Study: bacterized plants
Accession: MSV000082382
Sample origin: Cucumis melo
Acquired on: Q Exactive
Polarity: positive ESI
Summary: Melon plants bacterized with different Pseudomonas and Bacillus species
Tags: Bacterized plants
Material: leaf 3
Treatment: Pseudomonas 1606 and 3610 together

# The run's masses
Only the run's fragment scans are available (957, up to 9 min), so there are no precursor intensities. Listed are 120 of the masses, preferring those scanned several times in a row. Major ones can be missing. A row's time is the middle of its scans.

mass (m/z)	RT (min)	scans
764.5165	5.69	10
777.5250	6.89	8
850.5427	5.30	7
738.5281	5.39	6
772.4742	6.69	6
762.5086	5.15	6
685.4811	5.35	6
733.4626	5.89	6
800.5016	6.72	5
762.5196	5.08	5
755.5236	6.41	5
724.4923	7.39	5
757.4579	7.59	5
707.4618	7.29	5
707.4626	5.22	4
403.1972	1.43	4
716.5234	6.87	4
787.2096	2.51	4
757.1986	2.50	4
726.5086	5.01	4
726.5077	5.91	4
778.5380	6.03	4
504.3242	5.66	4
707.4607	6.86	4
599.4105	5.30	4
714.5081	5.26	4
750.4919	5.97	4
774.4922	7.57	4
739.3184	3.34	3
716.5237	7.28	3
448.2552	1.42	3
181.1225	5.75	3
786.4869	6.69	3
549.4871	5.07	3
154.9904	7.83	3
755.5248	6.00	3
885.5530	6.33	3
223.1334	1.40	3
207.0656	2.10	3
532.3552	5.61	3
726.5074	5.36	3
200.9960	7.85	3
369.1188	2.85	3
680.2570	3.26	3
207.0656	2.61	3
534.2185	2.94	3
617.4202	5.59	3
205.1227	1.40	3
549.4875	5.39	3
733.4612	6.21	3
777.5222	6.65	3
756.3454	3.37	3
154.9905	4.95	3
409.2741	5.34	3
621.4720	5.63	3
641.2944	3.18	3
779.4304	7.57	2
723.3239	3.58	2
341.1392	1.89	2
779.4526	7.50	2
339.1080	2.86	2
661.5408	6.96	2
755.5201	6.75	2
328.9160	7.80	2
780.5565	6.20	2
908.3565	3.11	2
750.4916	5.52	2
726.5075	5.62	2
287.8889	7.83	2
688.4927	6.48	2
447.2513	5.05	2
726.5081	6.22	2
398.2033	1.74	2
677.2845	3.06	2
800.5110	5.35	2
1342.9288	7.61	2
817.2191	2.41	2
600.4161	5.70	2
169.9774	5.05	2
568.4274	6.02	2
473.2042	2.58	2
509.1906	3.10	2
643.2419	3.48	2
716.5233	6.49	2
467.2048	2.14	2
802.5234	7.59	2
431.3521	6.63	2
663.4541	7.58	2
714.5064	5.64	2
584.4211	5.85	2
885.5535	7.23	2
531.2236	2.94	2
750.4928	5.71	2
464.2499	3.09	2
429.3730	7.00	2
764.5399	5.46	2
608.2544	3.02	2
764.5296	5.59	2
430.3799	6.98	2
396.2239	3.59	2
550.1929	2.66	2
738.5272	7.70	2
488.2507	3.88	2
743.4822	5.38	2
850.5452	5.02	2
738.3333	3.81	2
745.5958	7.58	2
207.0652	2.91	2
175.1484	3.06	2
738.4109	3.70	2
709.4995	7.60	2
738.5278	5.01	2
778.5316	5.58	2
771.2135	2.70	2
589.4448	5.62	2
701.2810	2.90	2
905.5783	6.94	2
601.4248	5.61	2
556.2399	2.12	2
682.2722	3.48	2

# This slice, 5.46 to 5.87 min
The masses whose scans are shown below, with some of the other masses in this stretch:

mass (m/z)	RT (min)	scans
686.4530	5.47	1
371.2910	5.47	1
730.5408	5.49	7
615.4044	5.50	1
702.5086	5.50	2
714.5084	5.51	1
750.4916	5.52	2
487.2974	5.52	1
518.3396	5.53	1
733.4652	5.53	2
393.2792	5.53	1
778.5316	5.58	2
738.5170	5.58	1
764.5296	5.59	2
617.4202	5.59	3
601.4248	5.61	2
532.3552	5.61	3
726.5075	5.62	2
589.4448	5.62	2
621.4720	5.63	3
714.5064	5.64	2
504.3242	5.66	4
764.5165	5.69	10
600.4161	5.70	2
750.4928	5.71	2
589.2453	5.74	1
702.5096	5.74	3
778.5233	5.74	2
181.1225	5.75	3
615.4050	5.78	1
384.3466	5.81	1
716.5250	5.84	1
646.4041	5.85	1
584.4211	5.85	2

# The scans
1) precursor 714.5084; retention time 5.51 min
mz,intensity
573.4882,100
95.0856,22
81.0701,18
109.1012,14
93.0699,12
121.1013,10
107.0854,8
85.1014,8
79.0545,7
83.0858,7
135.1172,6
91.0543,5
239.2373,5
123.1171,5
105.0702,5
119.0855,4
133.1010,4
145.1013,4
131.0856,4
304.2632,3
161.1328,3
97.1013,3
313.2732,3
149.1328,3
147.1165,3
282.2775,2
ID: Fragments are those of a phosphatidylethanolamine. Mass fits PE 34:3, C39H72NO8P, as [M+H]+.
Annotated peaks: 573.4882 C37H65O4+; 239.2373 C16H31O+; 135.1172 C10H15+; 123.1171 C9H15+; 121.1013 C9H13+; 119.0855 C9H11+; 109.1012 C8H13+; 107.0854 C8H11+; 105.0702 C8H9+; 95.0856 C7H11+; 93.0699 C7H9+; 91.0543 C7H7+; 85.1014 C6H13+; 83.0858 C6H11+; 81.0701 C6H9+; 79.0545 C6H7+

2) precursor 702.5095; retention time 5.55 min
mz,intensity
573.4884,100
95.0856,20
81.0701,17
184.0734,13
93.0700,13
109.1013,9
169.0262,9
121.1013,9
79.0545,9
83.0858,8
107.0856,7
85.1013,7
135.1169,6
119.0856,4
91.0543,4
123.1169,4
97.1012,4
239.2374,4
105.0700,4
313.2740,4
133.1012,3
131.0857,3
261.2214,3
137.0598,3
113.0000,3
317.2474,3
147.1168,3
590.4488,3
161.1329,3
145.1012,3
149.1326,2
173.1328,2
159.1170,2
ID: Composition C38H73NO8P+; not identified further. Confidence 0.99. Likely class: Glycerophospholipids.
Annotated peaks: 573.4884 C37H65O4+; 184.0734 C5H15NO4P+; 169.0262 C4H10O5P+; 135.1169 C10H15+; 123.1169 C9H15+; 121.1013 C9H13+; 119.0856 C9H11+; 109.1013 C8H13+; 107.0856 C8H11+; 95.0856 C7H11+; 93.0700 C7H9+; 91.0543 C7H7+; 85.1013 C6H13+; 83.0858 C6H11+; 81.0701 C6H9+; 79.0545 C6H7+

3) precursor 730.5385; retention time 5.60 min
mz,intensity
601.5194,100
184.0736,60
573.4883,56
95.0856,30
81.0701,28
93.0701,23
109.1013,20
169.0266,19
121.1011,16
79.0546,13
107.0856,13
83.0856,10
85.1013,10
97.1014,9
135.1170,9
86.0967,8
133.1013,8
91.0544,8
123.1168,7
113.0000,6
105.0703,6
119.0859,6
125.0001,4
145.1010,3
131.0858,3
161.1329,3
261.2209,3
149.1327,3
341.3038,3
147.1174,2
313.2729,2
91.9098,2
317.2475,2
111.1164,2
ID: Composition C40H77NO8P+; not identified further. Confidence 0.95.
Annotated peaks: 601.5194 C39H69O4+; 573.4883 C37H65O4+; 184.0736 C5H15NO4P+; 169.0266 C4H10O5P+; 135.1170 C10H15+; 133.1013 C10H13+; 123.1168 C9H15+; 121.1011 C9H13+; 119.0859 C9H11+; 113.0000 CH6O4P+; 109.1013 C8H13+; 107.0856 C8H11+; 105.0703 C8H9+; 97.1014 C7H13+; 95.0856 C7H11+; 93.0701 C7H9+; 91.0544 C7H7+; 86.0967 C5H12N+; 85.1013 C6H13+; 83.0856 C6H11+; 81.0701 C6H9+; 79.0546 C6H7+

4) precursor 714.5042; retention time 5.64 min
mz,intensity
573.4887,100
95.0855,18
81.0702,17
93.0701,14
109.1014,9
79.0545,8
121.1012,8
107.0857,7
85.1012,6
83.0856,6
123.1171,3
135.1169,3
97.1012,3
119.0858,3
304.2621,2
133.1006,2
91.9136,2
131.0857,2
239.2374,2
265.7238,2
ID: Fragments are those of a phosphatidylethanolamine. Mass fits PE 34:3, C39H72NO8P, as [M+H]+.
Annotated peaks: 573.4887 C37H65O4+; 121.1012 C9H13+; 109.1014 C8H13+; 107.0857 C8H11+; 95.0855 C7H11+; 93.0701 C7H9+; 85.1012 C6H13+; 83.0856 C6H11+; 81.0702 C6H9+; 79.0545 C6H7+

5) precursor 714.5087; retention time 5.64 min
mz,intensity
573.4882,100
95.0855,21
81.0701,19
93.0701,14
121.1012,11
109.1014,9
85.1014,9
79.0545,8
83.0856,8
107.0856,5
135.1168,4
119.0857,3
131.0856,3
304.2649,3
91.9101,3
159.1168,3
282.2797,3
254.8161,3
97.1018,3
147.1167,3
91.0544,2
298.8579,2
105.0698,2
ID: phosphatidylethanolamine; PE 34:3; C39H72NO8P; [M+H]+.
Annotated peaks: 573.4882 C37H65O4+; 135.1168 C10H15+; 121.1012 C9H13+; 109.1014 C8H13+; 107.0856 C8H11+; 95.0855 C7H11+; 93.0701 C7H9+; 85.1014 C6H13+; 83.0856 C6H11+; 81.0701 C6H9+; 79.0545 C6H7+

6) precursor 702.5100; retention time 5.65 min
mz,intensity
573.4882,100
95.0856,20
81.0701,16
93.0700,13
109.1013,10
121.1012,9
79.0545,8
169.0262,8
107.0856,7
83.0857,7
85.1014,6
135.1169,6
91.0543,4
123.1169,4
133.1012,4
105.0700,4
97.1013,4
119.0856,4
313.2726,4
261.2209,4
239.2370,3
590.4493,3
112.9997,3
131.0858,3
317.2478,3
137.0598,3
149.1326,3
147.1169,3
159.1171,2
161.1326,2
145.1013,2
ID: Composition C38H73NO8P+; not identified further. Confidence 0.99. Likely class: Glycerophospholipids.
Annotated peaks: 573.4882 C37H65O4+; 169.0262 C4H10O5P+; 135.1169 C10H15+; 133.1012 C10H13+; 123.1169 C9H15+; 121.1012 C9H13+; 109.1013 C8H13+; 107.0856 C8H11+; 105.0700 C8H9+; 95.0856 C7H11+; 93.0700 C7H9+; 91.0543 C7H7+; 85.1014 C6H13+; 83.0857 C6H11+; 81.0701 C6H9+; 79.0545 C6H7+

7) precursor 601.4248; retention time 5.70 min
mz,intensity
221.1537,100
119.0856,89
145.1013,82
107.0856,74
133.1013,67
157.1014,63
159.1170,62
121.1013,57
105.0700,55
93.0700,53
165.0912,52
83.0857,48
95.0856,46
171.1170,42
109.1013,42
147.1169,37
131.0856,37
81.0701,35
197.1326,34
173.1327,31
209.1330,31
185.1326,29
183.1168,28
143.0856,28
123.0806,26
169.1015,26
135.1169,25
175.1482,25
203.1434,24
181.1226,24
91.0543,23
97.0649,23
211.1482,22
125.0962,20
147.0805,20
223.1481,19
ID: Composition C40H57O4+; not identified further. Confidence 0.98.
Annotated peaks: 223.1481 C17H19+; 221.1537 C14H21O2+; 211.1482 C16H19+; 209.1330 C16H17+; 203.1434 C14H19O+; 197.1326 C15H17+; 185.1326 C14H17+; 183.1168 C14H15+; 181.1226 C11H17O2+; 175.1482 C13H19+; 173.1327 C13H17+; 171.1170 C13H15+; 169.1015 C13H13+; 165.0912 C10H13O2+; 159.1170 C12H15+; 157.1014 C12H13+; 147.1169 C11H15+; 147.0805 C10H11O+; 145.1013 C11H13+; 143.0856 C11H11+; 135.1169 C10H15+; 133.1013 C10H13+; 131.0856 C10H11+; 125.0962 C8H13O+; 123.0806 C8H11O+; 121.1013 C9H13+; 119.0856 C9H11+; 109.1013 C8H13+; 107.0856 C8H11+; 105.0700 C8H9+; 97.0649 C6H9O+; 95.0856 C7H11+; 93.0700 C7H9+; 91.0543 C7H7+; 83.0857 C6H11+; 81.0701 C6H9+

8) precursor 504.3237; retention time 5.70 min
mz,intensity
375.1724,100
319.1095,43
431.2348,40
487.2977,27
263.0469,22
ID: Tentatively CC(C)(C)c1cc2c(c(C(C)(C)C)c1)OP(=O)(O)Oc1c(cc(C(C)(C)C)cc1C(C)(C)C)C2 (C29H43O4P, [M+NH4]+). Confidence 0.63.
Annotated peaks: 487.2977 C29H44O4P+ (NH3 lost); 431.2348 C25H36O4P+ (C4H11N lost); 375.1724 C21H28O4P+; 319.1095 C17H20O4P+; 263.0469 C13H12O4P+
Candidates for C29H43O4P [M+NH4]+, with the chance of each: 63% CC(C)(C)c1cc2c(c(C(C)(C)C)c1)OP(=O)(O)Oc1c(cc(C(C)(C)C)cc1C(C)(C)C)C2; 37% not listed

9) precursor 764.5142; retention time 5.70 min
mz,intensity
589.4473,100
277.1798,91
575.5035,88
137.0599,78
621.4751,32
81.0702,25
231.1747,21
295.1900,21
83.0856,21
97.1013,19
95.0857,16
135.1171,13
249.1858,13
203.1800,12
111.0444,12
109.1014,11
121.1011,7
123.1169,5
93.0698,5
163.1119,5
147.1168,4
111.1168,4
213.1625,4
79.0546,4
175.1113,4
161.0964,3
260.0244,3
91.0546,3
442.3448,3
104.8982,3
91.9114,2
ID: By mass alone: 135.1171 C10H15+, 123.1169 C9H15+, 121.1011 C9H13+, 111.0444 C6H7O2+, 109.1014 C8H13+, 97.1013 C7H13+, 95.0857 C7H11+, 83.0856 C6H11+, 81.0702 C6H9+.

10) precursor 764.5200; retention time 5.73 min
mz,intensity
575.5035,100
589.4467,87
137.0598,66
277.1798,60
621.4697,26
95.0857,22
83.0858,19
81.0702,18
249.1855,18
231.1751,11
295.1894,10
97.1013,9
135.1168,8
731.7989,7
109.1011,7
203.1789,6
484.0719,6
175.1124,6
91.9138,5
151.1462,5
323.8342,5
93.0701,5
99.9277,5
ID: Likely the lipid PE 36:3 (C41H76NO8P, [M+Na]+). Another ion of the same compound would help confirm this. Confidence 0.76.
Annotated peaks: 277.1798 C17H25O3+; 249.1855 C16H25O2+; 231.1751 C16H23O+; 203.1789 C15H23+; 175.1124 C12H15O+; 137.0598 C8H9O2+; 135.1168 C10H15+; 109.1011 C8H13+; 97.1013 C7H13+; 95.0857 C7H11+; 93.0701 C7H9+; 83.0858 C6H11+; 81.0702 C6H9+

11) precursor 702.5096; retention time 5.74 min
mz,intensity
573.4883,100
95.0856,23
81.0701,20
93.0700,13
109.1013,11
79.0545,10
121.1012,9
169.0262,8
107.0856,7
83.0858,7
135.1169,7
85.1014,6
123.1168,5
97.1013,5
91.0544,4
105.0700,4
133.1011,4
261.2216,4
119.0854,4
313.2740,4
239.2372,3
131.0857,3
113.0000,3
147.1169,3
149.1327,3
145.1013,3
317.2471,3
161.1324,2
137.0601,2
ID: Composition C38H73NO8P+; not identified further. Confidence 0.99.
Annotated peaks: 573.4883 C37H65O4+; 169.0262 C4H10O5P+; 135.1169 C10H15+; 123.1168 C9H15+; 121.1012 C9H13+; 109.1013 C8H13+; 107.0856 C8H11+; 105.0700 C8H9+; 97.1013 C7H13+; 95.0856 C7H11+; 93.0700 C7H9+; 91.0544 C7H7+; 85.1014 C6H13+; 83.0858 C6H11+; 81.0701 C6H9+; 79.0545 C6H7+

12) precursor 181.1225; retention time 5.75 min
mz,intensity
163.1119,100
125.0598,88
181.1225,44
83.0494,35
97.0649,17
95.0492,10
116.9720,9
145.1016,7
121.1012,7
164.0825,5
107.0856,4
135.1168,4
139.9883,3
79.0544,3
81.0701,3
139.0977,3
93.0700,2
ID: Composition C11H17O2+; not identified further. Confidence 1.00.
Annotated peaks: 181.1225 C11H17O2+ precursor; 163.1119 C11H15O+ (H2O lost); 145.1016 C11H13+ (2 H2O lost); 125.0598 C7H9O2+ (C4H8 lost); 121.1012 C9H13+ (C2H4O2 lost); 107.0856 C8H11+ (C3H6O2 lost); 97.0649 C6H9O+ (C5H8O lost); 95.0492 C6H7O+ (C5H10O lost); 83.0494 C5H7O+ (C6H10O lost)

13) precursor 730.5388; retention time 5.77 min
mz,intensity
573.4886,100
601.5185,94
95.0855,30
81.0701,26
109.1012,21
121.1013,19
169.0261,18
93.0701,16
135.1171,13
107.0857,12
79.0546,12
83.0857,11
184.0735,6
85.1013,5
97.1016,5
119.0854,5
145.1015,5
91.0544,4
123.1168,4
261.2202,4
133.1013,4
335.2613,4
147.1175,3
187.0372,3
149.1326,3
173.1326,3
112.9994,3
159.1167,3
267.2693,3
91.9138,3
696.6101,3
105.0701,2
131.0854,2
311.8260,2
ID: Composition C40H77NO8P+; not identified further. Confidence 0.95. Likely class: Glycerophospholipids.
Annotated peaks: 601.5185 C39H69O4+; 573.4886 C37H65O4+; 184.0735 C5H15NO4P+; 169.0261 C4H10O5P+; 145.1015 C11H13+; 135.1171 C10H15+; 123.1168 C9H15+; 121.1013 C9H13+; 119.0854 C9H11+; 109.1012 C8H13+; 107.0857 C8H11+; 97.1016 C7H13+; 95.0855 C7H11+; 93.0701 C7H9+; 91.0544 C7H7+; 85.1013 C6H13+; 83.0857 C6H11+; 81.0701 C6H9+; 79.0546 C6H7+

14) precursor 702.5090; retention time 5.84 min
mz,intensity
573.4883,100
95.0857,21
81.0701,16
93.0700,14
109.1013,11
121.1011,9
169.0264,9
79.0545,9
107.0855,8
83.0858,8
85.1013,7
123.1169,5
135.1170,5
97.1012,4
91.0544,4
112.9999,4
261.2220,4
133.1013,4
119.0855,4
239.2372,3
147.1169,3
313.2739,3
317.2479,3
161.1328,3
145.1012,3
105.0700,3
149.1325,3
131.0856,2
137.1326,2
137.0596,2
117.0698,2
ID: Composition C38H73NO8P+; not identified further. Confidence 0.99.
Annotated peaks: 573.4883 C37H65O4+; 169.0264 C4H10O5P+; 135.1170 C10H15+; 123.1169 C9H15+; 121.1011 C9H13+; 109.1013 C8H13+; 107.0855 C8H11+; 97.1012 C7H13+; 95.0857 C7H11+; 93.0700 C7H9+; 91.0544 C7H7+; 85.1013 C6H13+; 83.0858 C6H11+; 81.0701 C6H9+; 79.0545 C6H7+

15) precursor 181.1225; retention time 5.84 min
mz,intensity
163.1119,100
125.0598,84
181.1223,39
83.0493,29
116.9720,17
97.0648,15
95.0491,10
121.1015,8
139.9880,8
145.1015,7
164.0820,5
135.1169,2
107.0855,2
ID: Composition C11H17O2+; not identified further. Confidence 1.00.
Annotated peaks: 181.1223 C11H17O2+ precursor; 163.1119 C11H15O+ (H2O lost); 145.1015 C11H13+ (2 H2O lost); 125.0598 C7H9O2+ (C4H8 lost); 121.1015 C9H13+ (C2H4O2 lost); 97.0648 C6H9O+ (C5H8O lost); 95.0491 C6H7O+ (C5H10O lost); 83.0493 C5H7O+ (C6H10O lost)

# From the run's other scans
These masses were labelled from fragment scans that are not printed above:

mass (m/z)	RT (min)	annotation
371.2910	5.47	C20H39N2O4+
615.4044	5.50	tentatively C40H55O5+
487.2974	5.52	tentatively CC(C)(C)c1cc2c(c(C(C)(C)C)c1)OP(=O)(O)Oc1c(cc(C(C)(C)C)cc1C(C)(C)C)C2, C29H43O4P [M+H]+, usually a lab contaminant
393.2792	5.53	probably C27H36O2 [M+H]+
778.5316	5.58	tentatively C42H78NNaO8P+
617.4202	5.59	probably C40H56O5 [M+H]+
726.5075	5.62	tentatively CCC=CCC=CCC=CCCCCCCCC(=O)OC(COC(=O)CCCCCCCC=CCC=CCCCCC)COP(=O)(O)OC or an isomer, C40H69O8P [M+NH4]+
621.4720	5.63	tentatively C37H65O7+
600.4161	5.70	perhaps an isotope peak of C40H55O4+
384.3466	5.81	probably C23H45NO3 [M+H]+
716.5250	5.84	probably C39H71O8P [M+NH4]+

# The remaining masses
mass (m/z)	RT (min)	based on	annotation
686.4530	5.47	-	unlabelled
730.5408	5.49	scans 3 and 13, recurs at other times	C40H77NO8P+ (perhaps background, or a peak's tail)
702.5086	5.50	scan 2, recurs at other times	C38H73NO8P+ (perhaps background, or a peak's tail)
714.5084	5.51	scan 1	PE 34:3, C39H72NO8P [M+H]+
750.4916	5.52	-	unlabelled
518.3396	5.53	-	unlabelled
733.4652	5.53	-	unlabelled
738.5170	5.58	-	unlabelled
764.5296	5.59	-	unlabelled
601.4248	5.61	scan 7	C40H57O4+
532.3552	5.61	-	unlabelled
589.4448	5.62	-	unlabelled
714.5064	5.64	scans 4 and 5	PE 34:3, C39H72NO8P [M+H]+
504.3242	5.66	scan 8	tentatively CC(C)(C)c1cc2c(c(C(C)(C)C)c1)OP(=O)(O)Oc1c(cc(C(C)(C)C)cc1C(C)(C)C)C2, C29H43O4P [M+NH4]+, usually a lab contaminant
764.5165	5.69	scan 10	likely PE 36:3, C41H76NO8P [M+Na]+
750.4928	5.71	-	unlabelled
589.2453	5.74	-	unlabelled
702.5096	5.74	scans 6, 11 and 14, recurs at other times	C38H73NO8P+ (perhaps background, or a peak's tail)
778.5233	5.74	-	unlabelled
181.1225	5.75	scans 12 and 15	C11H17O2+
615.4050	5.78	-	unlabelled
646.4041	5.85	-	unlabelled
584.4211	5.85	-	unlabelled